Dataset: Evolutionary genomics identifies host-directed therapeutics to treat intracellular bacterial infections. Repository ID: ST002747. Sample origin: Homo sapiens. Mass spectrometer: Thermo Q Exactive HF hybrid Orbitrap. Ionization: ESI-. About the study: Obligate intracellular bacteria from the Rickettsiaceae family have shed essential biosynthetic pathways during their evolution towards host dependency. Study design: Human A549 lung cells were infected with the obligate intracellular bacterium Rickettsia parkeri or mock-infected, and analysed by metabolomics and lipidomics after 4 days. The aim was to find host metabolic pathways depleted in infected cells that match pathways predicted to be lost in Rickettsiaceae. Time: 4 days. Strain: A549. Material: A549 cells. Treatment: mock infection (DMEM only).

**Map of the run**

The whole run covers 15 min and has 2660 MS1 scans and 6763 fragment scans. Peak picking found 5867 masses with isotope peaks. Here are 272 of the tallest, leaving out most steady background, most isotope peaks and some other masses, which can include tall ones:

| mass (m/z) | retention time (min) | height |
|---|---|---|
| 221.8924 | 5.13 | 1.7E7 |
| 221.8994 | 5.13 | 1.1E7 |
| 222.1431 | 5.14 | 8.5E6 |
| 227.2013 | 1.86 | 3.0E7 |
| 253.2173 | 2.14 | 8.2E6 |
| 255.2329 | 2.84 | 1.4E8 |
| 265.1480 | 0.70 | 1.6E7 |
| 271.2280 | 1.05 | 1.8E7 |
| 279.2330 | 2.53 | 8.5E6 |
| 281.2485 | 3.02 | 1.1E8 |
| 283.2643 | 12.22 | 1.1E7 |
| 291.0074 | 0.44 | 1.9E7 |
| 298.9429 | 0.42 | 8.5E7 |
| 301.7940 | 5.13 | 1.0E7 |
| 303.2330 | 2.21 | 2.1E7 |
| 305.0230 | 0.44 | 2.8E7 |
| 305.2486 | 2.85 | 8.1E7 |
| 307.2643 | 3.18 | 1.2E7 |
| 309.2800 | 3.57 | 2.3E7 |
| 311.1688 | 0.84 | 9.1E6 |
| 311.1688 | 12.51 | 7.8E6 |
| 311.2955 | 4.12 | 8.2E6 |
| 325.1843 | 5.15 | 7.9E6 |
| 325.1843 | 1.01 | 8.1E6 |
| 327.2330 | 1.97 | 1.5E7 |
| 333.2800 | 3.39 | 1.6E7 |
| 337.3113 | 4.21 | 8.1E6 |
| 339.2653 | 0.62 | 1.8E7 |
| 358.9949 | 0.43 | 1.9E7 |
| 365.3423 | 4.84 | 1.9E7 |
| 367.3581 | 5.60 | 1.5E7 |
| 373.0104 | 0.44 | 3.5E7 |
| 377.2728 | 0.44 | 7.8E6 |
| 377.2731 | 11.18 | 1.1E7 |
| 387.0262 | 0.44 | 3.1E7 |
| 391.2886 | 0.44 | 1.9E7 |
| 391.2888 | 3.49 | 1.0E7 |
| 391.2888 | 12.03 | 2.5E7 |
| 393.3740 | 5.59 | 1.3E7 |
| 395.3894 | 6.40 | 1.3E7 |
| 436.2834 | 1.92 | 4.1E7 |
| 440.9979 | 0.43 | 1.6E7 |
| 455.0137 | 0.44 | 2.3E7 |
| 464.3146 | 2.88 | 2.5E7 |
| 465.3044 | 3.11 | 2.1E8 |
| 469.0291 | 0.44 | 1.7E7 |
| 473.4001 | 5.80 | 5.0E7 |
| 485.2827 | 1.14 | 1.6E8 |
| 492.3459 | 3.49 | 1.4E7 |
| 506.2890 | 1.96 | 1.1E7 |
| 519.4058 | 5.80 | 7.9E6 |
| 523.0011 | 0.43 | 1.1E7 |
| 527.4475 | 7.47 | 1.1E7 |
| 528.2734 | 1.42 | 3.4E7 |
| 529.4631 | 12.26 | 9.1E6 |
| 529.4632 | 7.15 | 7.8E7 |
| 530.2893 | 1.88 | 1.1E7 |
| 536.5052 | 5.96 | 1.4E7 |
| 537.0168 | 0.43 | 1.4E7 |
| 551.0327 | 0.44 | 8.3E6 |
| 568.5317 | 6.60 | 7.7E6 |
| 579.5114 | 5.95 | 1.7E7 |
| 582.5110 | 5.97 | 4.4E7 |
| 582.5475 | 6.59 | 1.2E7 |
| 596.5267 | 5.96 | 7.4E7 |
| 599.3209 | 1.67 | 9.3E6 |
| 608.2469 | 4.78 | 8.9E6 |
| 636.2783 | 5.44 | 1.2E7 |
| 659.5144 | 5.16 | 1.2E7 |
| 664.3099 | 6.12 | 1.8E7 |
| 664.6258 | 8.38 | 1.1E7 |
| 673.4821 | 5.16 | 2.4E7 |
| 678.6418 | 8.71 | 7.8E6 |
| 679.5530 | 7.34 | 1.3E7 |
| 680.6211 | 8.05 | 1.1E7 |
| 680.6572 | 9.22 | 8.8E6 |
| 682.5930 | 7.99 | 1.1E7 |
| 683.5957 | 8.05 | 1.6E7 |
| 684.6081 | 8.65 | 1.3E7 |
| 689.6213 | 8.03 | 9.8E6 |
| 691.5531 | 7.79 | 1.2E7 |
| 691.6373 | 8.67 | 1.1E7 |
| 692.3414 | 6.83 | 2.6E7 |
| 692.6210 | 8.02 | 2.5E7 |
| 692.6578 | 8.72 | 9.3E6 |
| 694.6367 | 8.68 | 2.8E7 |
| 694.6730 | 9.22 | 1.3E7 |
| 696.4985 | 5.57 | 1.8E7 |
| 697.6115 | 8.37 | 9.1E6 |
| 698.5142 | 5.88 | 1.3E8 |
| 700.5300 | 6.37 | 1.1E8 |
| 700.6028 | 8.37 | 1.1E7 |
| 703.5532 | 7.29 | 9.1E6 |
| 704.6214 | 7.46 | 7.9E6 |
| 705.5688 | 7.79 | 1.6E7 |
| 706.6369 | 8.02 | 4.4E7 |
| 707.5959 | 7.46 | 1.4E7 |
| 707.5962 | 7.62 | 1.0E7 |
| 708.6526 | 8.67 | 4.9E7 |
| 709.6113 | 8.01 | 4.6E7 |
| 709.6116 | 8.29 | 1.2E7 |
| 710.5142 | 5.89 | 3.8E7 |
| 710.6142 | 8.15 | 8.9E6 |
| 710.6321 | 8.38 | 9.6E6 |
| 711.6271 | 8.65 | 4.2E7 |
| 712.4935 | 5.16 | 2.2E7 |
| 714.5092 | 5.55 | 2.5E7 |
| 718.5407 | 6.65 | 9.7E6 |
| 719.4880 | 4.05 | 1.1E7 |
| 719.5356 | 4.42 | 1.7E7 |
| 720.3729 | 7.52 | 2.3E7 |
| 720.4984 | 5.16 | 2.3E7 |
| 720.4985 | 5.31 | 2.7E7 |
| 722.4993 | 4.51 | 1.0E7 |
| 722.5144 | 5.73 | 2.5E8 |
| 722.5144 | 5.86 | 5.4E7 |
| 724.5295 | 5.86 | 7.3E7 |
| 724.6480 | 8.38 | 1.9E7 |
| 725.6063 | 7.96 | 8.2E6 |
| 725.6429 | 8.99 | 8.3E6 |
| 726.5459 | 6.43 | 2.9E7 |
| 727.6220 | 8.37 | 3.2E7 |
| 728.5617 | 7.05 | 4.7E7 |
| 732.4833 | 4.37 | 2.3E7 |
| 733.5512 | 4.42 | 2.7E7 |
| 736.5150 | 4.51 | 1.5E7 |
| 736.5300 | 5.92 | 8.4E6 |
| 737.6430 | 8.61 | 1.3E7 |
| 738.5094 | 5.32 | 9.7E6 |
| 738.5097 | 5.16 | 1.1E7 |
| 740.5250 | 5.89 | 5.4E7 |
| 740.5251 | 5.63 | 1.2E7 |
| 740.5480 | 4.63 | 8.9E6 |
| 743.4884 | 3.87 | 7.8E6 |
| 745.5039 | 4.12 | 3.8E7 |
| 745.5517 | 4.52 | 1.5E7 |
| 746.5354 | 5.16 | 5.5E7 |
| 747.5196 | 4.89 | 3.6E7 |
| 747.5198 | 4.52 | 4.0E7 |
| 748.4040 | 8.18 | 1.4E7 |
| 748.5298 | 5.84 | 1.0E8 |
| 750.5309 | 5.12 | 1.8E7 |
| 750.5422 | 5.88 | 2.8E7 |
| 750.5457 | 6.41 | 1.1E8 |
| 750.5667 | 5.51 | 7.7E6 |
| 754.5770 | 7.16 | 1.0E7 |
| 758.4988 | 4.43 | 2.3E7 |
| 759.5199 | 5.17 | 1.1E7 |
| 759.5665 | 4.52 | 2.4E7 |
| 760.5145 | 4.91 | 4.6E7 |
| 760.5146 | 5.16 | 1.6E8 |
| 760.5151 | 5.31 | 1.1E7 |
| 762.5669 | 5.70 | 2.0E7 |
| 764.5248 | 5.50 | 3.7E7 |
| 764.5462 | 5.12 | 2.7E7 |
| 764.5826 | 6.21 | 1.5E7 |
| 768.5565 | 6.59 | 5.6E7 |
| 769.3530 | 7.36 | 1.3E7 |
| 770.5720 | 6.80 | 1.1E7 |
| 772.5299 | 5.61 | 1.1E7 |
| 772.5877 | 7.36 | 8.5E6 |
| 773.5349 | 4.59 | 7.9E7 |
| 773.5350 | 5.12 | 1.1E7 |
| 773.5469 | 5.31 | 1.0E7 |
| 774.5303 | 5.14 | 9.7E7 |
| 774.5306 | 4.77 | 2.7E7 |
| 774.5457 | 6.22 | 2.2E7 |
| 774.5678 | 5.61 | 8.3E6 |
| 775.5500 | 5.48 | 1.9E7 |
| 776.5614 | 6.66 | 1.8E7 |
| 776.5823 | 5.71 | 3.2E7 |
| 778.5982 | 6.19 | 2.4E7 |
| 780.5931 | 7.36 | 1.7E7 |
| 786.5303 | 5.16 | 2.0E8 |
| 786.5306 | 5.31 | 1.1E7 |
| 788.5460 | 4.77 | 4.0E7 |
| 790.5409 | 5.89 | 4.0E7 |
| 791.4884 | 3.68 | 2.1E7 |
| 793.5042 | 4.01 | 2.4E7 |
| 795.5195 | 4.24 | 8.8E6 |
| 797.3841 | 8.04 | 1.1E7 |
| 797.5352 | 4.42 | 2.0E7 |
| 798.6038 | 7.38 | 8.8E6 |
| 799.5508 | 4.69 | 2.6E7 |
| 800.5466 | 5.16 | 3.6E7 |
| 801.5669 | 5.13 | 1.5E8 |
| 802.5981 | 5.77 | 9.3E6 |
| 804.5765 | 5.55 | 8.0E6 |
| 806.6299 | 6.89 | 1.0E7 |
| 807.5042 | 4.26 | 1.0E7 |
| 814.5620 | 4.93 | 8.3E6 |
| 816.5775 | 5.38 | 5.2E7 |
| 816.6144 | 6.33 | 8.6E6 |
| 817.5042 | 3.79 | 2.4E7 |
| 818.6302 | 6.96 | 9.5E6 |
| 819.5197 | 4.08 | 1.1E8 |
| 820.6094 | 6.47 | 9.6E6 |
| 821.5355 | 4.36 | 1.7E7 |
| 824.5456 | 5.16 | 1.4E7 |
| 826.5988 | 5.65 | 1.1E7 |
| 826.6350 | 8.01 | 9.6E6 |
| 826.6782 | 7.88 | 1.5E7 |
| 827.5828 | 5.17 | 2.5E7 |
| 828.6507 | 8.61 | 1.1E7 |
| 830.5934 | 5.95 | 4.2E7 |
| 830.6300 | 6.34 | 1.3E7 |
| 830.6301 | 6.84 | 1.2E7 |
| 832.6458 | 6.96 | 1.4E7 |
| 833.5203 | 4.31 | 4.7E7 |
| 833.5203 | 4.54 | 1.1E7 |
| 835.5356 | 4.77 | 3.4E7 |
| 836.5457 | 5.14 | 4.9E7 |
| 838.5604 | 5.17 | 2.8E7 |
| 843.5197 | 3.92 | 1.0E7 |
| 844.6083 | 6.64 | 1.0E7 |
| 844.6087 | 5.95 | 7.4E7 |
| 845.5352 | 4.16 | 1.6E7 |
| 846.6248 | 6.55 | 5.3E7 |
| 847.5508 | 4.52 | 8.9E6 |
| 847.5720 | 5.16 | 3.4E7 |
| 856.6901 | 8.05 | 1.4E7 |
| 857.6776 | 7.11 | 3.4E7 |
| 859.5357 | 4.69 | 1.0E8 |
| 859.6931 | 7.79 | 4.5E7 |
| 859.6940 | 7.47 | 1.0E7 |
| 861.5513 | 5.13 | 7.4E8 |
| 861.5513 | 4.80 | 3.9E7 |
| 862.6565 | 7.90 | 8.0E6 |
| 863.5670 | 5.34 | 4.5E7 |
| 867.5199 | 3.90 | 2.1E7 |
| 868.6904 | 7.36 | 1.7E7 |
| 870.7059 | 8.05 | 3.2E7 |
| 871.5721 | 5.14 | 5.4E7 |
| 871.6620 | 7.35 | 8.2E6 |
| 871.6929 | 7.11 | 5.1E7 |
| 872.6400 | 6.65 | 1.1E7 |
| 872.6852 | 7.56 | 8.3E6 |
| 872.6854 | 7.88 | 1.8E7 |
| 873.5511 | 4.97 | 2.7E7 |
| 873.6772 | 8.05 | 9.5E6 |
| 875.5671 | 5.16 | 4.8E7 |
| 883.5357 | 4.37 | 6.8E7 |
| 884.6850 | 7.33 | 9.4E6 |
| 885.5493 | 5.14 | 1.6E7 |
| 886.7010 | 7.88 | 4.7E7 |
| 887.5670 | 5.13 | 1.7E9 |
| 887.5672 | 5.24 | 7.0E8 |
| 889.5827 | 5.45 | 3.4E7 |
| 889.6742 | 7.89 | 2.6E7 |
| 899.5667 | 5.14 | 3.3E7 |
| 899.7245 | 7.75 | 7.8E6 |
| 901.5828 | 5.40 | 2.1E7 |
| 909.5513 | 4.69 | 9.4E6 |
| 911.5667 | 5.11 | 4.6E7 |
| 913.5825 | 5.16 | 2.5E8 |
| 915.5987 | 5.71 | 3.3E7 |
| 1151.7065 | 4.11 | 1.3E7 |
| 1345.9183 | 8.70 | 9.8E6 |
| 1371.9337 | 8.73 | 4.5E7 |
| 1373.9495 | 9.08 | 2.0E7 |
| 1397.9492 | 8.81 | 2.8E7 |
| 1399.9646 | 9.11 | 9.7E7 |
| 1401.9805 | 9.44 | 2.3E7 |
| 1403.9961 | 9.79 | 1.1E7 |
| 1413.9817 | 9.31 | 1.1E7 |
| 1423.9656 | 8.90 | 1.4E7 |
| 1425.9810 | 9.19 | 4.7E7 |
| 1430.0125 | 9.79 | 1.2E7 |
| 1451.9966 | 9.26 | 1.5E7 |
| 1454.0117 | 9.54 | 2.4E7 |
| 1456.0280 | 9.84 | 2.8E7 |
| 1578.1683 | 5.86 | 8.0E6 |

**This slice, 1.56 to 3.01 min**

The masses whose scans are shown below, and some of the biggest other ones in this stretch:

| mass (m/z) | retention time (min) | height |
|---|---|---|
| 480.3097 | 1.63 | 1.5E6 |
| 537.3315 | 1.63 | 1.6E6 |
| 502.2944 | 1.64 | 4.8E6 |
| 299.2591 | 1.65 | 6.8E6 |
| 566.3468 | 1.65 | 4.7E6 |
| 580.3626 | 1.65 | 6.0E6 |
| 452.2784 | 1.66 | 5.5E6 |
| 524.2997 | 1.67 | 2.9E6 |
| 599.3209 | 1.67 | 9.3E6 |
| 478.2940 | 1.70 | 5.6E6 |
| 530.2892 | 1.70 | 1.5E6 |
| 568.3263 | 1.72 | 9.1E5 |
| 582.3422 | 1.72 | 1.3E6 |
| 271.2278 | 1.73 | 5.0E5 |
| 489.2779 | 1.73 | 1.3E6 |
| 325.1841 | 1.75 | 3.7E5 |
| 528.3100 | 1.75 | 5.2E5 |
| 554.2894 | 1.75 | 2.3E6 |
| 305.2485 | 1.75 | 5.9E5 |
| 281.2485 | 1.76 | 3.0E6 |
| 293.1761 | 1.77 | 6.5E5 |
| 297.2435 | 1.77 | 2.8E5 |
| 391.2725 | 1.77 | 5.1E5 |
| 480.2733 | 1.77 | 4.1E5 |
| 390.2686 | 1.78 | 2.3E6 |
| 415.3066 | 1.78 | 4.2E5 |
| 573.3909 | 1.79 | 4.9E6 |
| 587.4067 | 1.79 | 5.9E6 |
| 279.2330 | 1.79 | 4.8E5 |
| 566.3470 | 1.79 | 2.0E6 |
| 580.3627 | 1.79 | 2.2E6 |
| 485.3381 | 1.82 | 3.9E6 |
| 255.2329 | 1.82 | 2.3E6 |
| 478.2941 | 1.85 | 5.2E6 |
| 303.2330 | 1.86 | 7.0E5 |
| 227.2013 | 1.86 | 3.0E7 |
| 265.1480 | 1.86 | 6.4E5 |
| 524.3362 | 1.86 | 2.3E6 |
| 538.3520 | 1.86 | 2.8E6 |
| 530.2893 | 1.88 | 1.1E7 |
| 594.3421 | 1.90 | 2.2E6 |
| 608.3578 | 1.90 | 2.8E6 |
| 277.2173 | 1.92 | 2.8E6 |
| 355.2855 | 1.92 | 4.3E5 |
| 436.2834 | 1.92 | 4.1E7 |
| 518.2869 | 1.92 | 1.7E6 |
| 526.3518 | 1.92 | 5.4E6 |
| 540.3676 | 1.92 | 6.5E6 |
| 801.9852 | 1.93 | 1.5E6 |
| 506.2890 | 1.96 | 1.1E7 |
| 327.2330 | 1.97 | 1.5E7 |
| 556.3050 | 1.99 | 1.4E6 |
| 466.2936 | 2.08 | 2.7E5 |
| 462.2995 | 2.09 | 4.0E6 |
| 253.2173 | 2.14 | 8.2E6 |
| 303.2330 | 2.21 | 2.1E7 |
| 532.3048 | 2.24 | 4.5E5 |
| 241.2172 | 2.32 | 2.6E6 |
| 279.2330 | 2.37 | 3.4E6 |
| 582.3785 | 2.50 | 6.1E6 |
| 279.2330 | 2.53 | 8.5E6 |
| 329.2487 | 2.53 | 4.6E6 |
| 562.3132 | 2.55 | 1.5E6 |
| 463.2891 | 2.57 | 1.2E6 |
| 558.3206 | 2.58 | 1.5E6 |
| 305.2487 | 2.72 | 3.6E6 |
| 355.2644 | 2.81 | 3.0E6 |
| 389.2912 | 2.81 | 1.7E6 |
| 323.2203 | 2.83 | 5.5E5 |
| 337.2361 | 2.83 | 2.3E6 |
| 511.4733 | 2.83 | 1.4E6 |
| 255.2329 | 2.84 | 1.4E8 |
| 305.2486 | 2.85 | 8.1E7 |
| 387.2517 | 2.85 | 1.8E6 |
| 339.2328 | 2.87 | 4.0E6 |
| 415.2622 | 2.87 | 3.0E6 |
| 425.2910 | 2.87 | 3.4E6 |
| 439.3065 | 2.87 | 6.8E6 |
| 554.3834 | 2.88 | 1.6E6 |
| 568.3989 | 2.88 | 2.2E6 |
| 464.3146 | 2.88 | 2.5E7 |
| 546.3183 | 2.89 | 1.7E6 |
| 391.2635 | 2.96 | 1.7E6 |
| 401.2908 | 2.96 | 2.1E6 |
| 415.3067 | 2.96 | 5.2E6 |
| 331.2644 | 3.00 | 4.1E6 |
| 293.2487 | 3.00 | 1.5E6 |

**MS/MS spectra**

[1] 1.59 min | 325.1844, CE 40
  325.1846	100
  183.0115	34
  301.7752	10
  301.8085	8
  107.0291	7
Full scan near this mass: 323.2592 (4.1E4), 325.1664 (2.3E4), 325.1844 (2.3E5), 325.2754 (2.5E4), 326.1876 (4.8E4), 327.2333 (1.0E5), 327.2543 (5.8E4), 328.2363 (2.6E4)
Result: [M-H]- of C18H30O3S; a weak lead is 4-dodecan-3-ylbenzenesulfonic acid, CCCCCCCCCC(CC)c1ccc(S(=O)(=O)O)cc1 or something close to it. Class: Benzene and substituted derivatives. A better scan would help confirm this.
Structure candidates for C18H30O3S [M-H]-, most likely first: 4-dodecan-3-ylbenzenesulfonic acid, CCCCCCCCCC(CC)c1ccc(S(=O)(=O)O)cc1 (22%); Dodecylbenzenesulfonic acid, CCCCCCCCCCCCc1ccc(S(=O)(=O)O)cc1 (7%); 4-dodecan-4-ylbenzenesulfonic acid, CCCCCCCCC(CCC)c1ccc(S(=O)(=O)O)cc1 (5%); 4-dodecan-6-ylbenzenesulfonic acid, CCCCCCC(CCCCC)c1ccc(S(=O)(=O)O)cc1 (5%); 4-dodecan-5-ylbenzenesulfonic acid, CCCCCCCC(CCCC)c1ccc(S(=O)(=O)O)cc1 (5%); other (56%)
Fragment ions: m/z 183.0115 C8H7O3S-; m/z 325.1846 precursor

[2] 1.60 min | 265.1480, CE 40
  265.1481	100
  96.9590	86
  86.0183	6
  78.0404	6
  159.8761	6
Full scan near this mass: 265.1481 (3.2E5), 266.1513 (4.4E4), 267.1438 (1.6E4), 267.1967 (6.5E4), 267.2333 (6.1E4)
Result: Ion formula probably C12H25O4S-.
Fragment ions: m/z 96.9590 HO4S-; m/z 265.1481 precursor

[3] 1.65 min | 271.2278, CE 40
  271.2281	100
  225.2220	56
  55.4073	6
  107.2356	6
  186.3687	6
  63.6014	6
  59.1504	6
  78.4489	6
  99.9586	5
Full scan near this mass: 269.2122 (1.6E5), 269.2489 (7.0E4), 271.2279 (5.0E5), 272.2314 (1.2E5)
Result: The ion is C16H31O3-. Class: Fatty Acyls. A better scan would help confirm this.
Fragment ions: m/z 225.2220 C15H29O- loss of CH2O2; m/z 271.2281 precursor

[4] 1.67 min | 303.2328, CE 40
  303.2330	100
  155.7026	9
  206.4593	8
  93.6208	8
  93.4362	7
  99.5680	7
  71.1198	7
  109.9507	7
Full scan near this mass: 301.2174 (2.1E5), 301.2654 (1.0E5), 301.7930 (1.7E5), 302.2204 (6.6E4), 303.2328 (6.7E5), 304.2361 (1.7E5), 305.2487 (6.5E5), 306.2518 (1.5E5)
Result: Ion formula probably C20H31O2-. A better scan would help confirm this.

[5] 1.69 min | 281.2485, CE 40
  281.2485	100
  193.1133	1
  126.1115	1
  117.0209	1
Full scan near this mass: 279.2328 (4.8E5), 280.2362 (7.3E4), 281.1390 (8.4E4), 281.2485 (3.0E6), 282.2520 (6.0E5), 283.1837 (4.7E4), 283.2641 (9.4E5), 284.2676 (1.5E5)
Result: Ion formula probably C18H33O2-. A better scan would help confirm this.

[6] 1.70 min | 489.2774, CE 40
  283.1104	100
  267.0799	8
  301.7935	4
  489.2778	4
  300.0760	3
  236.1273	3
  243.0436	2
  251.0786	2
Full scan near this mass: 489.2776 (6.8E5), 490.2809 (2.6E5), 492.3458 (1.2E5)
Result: C28H42O5P-; most likely C28H43O5P as [M-H]-. No structure assigned. A better scan would help confirm this.
Fragment ions: m/z 267.0799 C13H16O4P-; m/z 283.1104 C14H20O4P-; m/z 489.2778 precursor

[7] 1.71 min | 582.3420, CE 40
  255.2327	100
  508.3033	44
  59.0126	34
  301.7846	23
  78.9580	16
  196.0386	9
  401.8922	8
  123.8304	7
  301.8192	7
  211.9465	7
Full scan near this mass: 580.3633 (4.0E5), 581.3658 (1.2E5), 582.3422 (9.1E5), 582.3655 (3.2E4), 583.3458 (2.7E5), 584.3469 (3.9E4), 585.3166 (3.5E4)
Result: Likely the lipid PC 18:0 (C26H52NO8P, [M+HCOO]-).
Fragment ions: m/z 78.9580 O3P-; m/z 196.0386 C5H11NO5P-; m/z 255.2327 C16H31O2-; m/z 508.3033 C24H47NO8P- loss of C3H6O2

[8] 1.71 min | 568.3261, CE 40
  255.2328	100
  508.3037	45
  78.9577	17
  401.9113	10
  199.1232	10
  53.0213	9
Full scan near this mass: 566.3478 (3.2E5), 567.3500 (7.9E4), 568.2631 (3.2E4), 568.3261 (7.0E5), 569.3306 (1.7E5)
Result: C26H51NO10P-; most likely C25H50NO8P as [M+HCOO]-. No structure assigned. Class: Glycerophospholipids.
Structure candidates, most likely first: CCCCCCCCCCCCCCCC(=O)OCC(COP(=O)(O)OCC[N+](C)(C)C)OC=O as [M+HCOO]- (13%); CCCCCCCCCCCCCCCC(=O)OCC(COP(=O)([O-])OCC[N+](C)(C)C)C(=O)O as [M+HCOO]- (4%); other (83%)
Fragment ions: m/z 255.2328 C16H31O2-; m/z 508.3037 C24H47NO8P- loss of C2H4O2

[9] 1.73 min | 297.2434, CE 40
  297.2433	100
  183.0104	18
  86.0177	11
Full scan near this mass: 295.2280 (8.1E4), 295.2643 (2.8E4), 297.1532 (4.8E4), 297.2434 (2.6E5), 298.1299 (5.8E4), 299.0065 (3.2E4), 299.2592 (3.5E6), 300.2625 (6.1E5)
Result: Ion formula probably C18H33O3-. A better scan would help confirm this.

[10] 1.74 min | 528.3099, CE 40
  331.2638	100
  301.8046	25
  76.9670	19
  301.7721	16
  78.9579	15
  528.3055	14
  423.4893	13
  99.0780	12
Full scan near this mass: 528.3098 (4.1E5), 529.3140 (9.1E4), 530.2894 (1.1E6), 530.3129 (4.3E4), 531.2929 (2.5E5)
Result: Tentatively the lipid LPE 22:4 (C27H48NO7P, [M-H]-).
Fragment ions: m/z 331.2638 C22H35O2-; m/z 528.3055 precursor

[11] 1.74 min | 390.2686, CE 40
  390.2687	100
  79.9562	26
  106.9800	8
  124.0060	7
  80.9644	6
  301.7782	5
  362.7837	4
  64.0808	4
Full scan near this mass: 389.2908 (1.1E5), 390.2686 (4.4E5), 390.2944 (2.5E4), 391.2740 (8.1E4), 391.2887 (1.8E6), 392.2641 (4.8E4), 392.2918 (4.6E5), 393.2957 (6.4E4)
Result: Ion formula probably C20H40NO4S-. A better scan would help confirm this.

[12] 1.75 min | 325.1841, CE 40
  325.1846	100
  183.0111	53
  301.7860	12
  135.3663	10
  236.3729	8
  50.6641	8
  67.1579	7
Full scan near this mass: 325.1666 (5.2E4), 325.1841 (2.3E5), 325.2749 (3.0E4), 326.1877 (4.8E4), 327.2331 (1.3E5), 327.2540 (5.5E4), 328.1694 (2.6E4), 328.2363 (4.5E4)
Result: C18H29O3S-; most likely C18H30O3S as [M-H]-. No structure assigned. A better scan would help confirm this.
Structure candidates for C18H30O3S [M-H]-, most likely first: Dodecylbenzenesulfonic acid, CCCCCCCCCCCCc1ccc(S(=O)(=O)O)cc1 (21%); 4-dodecan-3-ylbenzenesulfonic acid, CCCCCCCCCC(CC)c1ccc(S(=O)(=O)O)cc1 (9%); 2-dodecylbenzenesulfonic acid, CCCCCCCCCCCCc1ccccc1S(=O)(=O)O (8%); other (62%)
Fragment ions: m/z 183.0111 C8H7O3S-; m/z 325.1846 precursor

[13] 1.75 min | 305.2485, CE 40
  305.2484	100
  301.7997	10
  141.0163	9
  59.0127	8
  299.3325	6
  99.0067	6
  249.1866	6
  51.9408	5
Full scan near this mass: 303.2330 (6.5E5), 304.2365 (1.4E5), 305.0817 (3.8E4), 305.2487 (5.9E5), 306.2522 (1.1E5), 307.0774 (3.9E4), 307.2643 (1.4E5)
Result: Ion formula probably C20H33O2-. A better scan would help confirm this.

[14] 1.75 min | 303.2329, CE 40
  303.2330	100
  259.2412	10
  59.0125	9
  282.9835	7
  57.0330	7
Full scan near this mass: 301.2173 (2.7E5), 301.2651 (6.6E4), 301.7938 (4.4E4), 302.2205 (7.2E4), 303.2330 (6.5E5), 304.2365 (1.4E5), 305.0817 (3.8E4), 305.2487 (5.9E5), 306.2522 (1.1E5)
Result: Ion formula probably C20H31O2-. A better scan would help confirm this.

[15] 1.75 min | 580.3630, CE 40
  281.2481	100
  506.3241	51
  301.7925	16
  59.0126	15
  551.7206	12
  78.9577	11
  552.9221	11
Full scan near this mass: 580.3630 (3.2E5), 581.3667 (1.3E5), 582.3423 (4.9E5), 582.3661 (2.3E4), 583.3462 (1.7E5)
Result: Tentatively the lipid LPC 18:1 (C26H52NO7P, [M+CH3COO]-). A better scan would help confirm this.
Fragment ions: m/z 281.2481 C18H33O2-; m/z 506.3241 C25H49NO7P- loss of C3H6O2

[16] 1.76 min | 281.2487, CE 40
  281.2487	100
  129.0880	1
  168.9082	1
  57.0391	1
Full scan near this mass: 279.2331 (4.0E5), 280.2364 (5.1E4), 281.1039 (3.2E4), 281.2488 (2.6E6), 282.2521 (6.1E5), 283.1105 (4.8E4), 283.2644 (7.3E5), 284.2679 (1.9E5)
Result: Ion formula probably C18H33O2-. A better scan would help confirm this.

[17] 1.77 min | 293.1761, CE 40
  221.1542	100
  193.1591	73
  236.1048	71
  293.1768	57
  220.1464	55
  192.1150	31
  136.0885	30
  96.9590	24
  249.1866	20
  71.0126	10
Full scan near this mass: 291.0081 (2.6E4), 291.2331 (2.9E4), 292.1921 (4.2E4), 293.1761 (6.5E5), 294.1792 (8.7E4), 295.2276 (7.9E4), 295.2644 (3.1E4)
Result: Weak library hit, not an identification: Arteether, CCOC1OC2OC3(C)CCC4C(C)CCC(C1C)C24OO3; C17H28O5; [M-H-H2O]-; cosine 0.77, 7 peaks. Ranked ion formulas (unconfirmed): C17H25O4-, score 0.91. If C17H25O4-: peaks explained: 249.1866 C16H25O2-, 221.1542 C14H21O2-, 193.1591 C13H21O-. Mass differences fit CO2 to 249.1866.

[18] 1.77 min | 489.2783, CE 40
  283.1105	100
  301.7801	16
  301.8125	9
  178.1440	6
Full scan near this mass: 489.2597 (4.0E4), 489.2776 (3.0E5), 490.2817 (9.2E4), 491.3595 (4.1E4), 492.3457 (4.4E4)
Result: C28H42O5P-; most likely C28H43O5P as [M-H]-. No structure assigned. A better scan would help confirm this.
Fragment ions: m/z 283.1105 C14H20O4P-

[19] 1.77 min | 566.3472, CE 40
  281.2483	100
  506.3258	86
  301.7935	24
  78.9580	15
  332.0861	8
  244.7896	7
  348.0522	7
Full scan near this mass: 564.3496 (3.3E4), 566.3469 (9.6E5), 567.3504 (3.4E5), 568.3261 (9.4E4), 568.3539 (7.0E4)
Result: Elutes with scan 15, and the two masses fit one molecule, C26H52NO7P, as [M+CH3COO]- there and [M+HCOO]- here. Fragments are those of a lysophosphatidylcholine. Mass fits LPC 18:1, C26H52NO7P, as [M+HCOO]-.
Fragment ions: m/z 78.9580 O3P-; m/z 281.2483 C18H33O2-; m/z 506.3258 C25H49NO7P- loss of C2H4O2

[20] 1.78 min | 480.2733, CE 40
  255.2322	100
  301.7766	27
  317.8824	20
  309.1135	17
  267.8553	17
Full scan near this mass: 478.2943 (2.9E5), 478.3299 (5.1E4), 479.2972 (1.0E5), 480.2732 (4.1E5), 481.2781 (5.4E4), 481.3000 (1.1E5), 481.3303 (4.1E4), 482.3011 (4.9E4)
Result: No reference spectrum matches. Ranked ion formulas (unconfirmed): C22H43NO8P-, score 0.21.

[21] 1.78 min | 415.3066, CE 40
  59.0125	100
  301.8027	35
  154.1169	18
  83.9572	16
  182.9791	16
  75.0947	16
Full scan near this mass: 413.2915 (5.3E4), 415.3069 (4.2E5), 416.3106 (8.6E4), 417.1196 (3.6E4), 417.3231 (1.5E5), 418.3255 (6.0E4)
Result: Ion formula probably C23H43O6-. A better scan would help confirm this. Much of the strong signal is not assigned to this ion.

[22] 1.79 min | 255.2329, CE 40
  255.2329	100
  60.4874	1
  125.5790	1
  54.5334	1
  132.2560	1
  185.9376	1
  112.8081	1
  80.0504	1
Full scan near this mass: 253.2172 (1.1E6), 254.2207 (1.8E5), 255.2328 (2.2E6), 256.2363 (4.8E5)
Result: Ion formula probably C16H31O2-. A better scan would help confirm this.

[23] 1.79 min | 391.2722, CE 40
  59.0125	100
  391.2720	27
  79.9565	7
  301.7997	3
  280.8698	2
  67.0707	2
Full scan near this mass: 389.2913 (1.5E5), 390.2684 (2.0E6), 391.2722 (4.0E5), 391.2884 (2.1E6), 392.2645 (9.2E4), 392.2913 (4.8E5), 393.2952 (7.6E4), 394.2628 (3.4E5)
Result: The ion is C20H40NO4S-. The selected precursor is its M+1 isotope peak. The spectrum may be mixed.

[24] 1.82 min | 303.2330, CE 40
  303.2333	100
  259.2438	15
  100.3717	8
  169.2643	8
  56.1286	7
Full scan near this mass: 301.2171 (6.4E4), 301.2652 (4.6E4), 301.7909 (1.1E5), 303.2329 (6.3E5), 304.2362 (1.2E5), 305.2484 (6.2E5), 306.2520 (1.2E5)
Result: The ion is C20H31O2-. A better scan would help confirm this.

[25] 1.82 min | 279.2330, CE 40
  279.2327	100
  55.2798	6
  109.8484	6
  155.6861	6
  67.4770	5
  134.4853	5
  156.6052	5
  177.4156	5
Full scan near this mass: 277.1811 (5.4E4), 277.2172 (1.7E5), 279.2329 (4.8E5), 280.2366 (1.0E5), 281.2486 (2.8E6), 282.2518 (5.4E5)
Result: Ion formula probably C18H31O2-. A better scan would help confirm this.

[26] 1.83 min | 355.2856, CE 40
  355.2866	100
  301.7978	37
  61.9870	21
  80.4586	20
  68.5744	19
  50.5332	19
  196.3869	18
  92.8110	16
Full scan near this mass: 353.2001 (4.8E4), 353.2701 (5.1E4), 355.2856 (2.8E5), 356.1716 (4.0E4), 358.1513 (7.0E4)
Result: Ion formula probably C21H39O4-. A better scan would help confirm this. Much of the strong signal is not assigned to this ion.

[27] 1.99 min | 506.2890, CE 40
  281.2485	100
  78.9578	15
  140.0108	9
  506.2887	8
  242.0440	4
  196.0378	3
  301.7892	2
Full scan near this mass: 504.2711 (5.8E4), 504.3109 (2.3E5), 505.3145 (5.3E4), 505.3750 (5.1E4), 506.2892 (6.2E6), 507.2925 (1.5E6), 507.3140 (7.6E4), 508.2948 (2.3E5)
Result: C24H45NO8P-; most likely C24H46NO8P as [M-H]-. No structure assigned. Class: Glycerophospholipids.
Structure candidates for C24H46NO8P [M-H]-, most likely first: CCCCCCCCC=CCCCCCCCC(=O)OCC(COP(=O)(O)OCCN)OC=O (in silico) (15%); CCCCCCCCC=CCCCCCCCC(=O)OC(COC=O)COP(=O)(O)OCCN (in silico) (8%); other (77%)
Fragment ions: m/z 140.0108 C2H7NO4P-; m/z 281.2485 C18H33O2-; m/z 506.2887 precursor

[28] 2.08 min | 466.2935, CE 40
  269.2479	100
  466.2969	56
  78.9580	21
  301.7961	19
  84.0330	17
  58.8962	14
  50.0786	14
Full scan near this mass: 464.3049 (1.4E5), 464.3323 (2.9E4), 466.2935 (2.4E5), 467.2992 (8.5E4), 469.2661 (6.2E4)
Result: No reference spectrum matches. Ranked ion formulas (unconfirmed): C24H40N3O6-, score 0.21.

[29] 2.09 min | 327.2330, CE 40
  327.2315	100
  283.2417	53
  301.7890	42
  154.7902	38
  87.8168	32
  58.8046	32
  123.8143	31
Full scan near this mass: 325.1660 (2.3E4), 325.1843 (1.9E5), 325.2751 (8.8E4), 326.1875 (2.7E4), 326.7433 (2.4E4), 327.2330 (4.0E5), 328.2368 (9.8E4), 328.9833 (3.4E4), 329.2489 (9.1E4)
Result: The ion is C22H31O2-. A better scan would help confirm this. Much of the strong signal is not assigned to this ion.

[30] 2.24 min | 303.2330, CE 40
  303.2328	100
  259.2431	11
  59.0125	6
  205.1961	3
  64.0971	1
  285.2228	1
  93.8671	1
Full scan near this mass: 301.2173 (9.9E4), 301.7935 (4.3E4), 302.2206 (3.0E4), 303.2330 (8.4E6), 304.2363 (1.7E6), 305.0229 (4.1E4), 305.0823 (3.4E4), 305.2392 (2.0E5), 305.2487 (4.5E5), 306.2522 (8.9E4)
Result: C20H31O2-; most likely C20H32O2 as [M-H]-. No structure assigned. Class: Fatty Acyls.
Fragment ions: m/z 205.1961 C15H25- loss of C5H6O2; m/z 259.2431 C19H31- loss of CO2; m/z 285.2228 C20H29O- loss of H2O; m/z 303.2328 precursor

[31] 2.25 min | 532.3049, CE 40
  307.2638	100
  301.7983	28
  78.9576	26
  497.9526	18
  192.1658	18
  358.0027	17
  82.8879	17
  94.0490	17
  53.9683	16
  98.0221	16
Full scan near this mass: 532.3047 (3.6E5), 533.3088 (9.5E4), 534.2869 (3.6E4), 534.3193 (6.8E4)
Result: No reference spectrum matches. Ranked ion formulas (unconfirmed): C26H47NO8P-, score 0.32.

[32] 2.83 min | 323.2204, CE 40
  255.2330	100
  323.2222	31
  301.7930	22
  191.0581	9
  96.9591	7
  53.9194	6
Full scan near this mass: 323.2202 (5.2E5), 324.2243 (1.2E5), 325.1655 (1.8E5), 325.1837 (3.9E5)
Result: Ion formula probably C19H31O4-.

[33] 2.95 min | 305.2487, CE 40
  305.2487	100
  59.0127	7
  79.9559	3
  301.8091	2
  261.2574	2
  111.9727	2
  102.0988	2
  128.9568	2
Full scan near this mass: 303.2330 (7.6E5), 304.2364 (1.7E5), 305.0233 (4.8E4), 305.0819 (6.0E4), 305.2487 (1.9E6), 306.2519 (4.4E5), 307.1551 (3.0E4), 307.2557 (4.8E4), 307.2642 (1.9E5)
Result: Ion formula probably C20H33O2-. A better scan would help confirm this.

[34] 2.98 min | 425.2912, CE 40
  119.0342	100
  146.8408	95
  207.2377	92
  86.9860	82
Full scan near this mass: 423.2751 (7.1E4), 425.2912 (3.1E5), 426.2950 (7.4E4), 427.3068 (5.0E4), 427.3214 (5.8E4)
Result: Ion formula probably C24H41O6-. Much of the strong signal is not assigned to this ion.

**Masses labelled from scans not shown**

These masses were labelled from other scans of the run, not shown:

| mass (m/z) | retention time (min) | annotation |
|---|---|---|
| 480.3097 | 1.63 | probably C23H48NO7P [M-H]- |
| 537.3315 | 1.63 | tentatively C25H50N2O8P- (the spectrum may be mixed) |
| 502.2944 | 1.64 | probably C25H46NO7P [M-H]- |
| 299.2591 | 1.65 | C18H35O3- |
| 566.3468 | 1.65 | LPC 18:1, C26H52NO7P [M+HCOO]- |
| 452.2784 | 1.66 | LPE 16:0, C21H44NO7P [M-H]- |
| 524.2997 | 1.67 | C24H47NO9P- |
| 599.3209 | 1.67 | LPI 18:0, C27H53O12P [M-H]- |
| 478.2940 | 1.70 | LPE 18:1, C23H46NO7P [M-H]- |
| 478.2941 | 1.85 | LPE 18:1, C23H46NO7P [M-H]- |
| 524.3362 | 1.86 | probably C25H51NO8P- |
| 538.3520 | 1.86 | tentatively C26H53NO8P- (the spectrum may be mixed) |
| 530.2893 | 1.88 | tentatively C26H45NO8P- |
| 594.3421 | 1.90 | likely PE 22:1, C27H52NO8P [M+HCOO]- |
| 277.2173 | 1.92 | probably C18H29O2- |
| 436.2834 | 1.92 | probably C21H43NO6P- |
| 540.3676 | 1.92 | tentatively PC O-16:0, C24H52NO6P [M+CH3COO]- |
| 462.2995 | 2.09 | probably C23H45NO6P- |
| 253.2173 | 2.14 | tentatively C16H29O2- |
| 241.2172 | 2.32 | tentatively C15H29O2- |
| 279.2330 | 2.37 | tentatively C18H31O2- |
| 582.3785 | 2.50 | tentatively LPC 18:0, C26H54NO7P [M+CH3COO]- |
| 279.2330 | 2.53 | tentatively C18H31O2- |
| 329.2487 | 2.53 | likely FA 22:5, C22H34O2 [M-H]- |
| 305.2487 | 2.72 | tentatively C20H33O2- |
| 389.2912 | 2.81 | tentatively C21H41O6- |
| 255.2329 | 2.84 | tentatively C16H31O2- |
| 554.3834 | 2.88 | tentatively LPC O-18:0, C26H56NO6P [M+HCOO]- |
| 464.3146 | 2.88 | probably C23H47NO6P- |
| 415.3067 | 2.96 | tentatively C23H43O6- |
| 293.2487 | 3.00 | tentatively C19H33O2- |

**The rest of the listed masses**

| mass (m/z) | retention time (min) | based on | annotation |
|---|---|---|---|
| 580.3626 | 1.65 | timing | probably [M+CH3COO]- of the molecule that gives 566.3468 (LPC 18:1) |
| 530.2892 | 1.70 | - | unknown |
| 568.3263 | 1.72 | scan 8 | probably C25H50NO8P [M+HCOO]- |
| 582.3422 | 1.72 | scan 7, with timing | likely PC 18:0, C26H52NO8P [M+HCOO]-, though it may just be [M+CH3COO]- of the molecule that gives 568.3263 (C25H50NO8P) |
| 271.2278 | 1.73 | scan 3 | probably C16H31O3- |
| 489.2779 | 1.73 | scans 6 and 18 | probably C28H43O5P [M-H]- |
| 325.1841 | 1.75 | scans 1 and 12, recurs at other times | tentatively 4-dodecan-3-ylbenzenesulfonic acid or an isomer, C18H30O3S [M-H]-, usually a lab contaminant (perhaps background, or a peak's tail) |
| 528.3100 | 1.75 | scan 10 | tentatively LPE 22:4, C27H48NO7P [M-H]- |
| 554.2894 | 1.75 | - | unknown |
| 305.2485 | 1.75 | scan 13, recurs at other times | tentatively C20H33O2- (perhaps background, or a peak's tail) |
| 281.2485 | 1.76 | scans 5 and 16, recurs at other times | tentatively C18H33O2- (perhaps background, or a peak's tail) |
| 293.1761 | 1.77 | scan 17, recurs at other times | unknown (perhaps background, or a peak's tail) |
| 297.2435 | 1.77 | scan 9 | tentatively C18H33O3- |
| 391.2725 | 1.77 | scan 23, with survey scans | probably an isotope peak of 390.2686 |
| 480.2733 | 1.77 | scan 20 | unknown |
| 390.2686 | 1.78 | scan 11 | tentatively C20H40NO4S- |
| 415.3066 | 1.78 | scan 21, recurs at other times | tentatively C23H43O6- (the spectrum may be mixed) (perhaps background, or a peak's tail) |
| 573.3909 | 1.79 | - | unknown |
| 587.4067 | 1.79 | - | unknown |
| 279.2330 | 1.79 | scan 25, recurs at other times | tentatively C18H31O2- (perhaps background, or a peak's tail) |
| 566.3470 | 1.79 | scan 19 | LPC 18:1, C26H52NO7P [M+HCOO]- |
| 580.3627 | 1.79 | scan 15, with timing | probably [M+CH3COO]- of the molecule that gives 566.3470 (LPC 18:1) |
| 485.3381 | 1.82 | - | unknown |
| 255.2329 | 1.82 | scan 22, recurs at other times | tentatively C16H31O2- (perhaps background, or a peak's tail) |
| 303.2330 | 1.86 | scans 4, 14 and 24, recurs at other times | tentatively C20H31O2- (perhaps background, or a peak's tail) |
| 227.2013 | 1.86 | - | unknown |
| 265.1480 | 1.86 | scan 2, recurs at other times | tentatively C12H25O4S- (perhaps background, or a peak's tail) |
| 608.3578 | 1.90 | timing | probably [M+CH3COO]- of the molecule that gives 594.3421 (likely PE 22:1) |
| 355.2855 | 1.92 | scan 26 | tentatively C21H39O4- (the spectrum may be mixed) |
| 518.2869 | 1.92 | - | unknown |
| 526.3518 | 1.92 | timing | probably [M+HCOO]- of the molecule that gives 540.3676 (tentatively PC O-16:0) |
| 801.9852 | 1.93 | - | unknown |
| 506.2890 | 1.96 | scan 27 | probably C24H46NO8P [M-H]- |
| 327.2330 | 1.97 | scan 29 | probably C22H31O2- (the spectrum may be mixed) |
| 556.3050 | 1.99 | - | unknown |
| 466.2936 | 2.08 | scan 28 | unknown |
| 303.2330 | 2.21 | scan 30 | probably C20H32O2 [M-H]- |
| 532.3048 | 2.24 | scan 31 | unknown |
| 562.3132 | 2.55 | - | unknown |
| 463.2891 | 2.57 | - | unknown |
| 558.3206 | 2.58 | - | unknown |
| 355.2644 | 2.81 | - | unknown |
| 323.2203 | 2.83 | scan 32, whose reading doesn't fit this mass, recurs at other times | unknown (perhaps background, or a peak's tail) |
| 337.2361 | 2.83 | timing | probably [M-H+CH3COONa]- of the molecule that gives 255.2329 (tentatively C16H32O2) |
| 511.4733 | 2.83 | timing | probably [2M-H]- of the molecule that gives 255.2329 (tentatively C16H32O2) |
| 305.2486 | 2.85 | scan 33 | tentatively C20H33O2- |
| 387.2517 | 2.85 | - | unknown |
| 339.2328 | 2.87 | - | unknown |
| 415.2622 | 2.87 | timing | probably [M+Cl]- of the molecule that gives 425.2910 (tentatively C23H40O4) |
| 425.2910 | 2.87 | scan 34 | tentatively C24H41O6- (the spectrum may be mixed), which with 439.3065 and 415.2622 fits [M+HCOO]- of C23H40O4 |
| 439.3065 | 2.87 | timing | probably [M+CH3COO]- of the molecule that gives 425.2910 (tentatively C23H40O4) |
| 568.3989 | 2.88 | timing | probably [M+CH3COO]- of the molecule that gives 554.3834 (tentatively LPC O-18:0) |
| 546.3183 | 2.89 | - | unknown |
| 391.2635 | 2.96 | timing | probably [M+Cl]- of the molecule that gives 415.3067 (tentatively C21H40O4) |
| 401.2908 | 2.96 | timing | probably [M+HCOO]- of the molecule that gives 415.3067 (tentatively C21H40O4) |
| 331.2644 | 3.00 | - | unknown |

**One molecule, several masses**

- At 1.65 min, 2 masses probably come from one molecule, LPC 18:1 (C26H52NO7P): 566.3468 [M+HCOO]- and 580.3626 [M+CH3COO]-.
- At 1.79 min, 2 masses probably come from one molecule, LPC 18:1 (C26H52NO7P): 566.3470 [M+HCOO]- and 580.3627 [M+CH3COO]-.
- At 1.90 min, 2 masses probably come from one molecule, likely PE 22:1 (C27H52NO8P): 594.3421 [M+HCOO]- and 608.3578 [M+CH3COO]-.
- At 1.92 min, 2 masses probably come from one molecule, tentatively PC O-16:0 (C24H52NO6P): 540.3676 [M+CH3COO]- and 526.3518 [M+HCOO]-.
- At 2.84 min, 3 masses probably come from one molecule, C16H32O2: 255.2329 [M-H]-, 337.2361 [M-H+CH3COONa]- and 511.4733 [2M-H]-.
- At 2.87 min, 3 masses probably come from one molecule, C23H40O4: 425.2910 [M+HCOO]-, 439.3065 [M+CH3COO]- and 415.2622 [M+Cl]-.
- At 2.88 min, 2 masses probably come from one molecule, tentatively LPC O-18:0 (C26H56NO6P): 554.3834 [M+HCOO]- and 568.3989 [M+CH3COO]-.
- At 2.96 min, 3 masses probably come from one molecule, C21H40O4: 415.3067 [M+CH3COO]-, 401.2908 [M+HCOO]- and 391.2635 [M+Cl]-.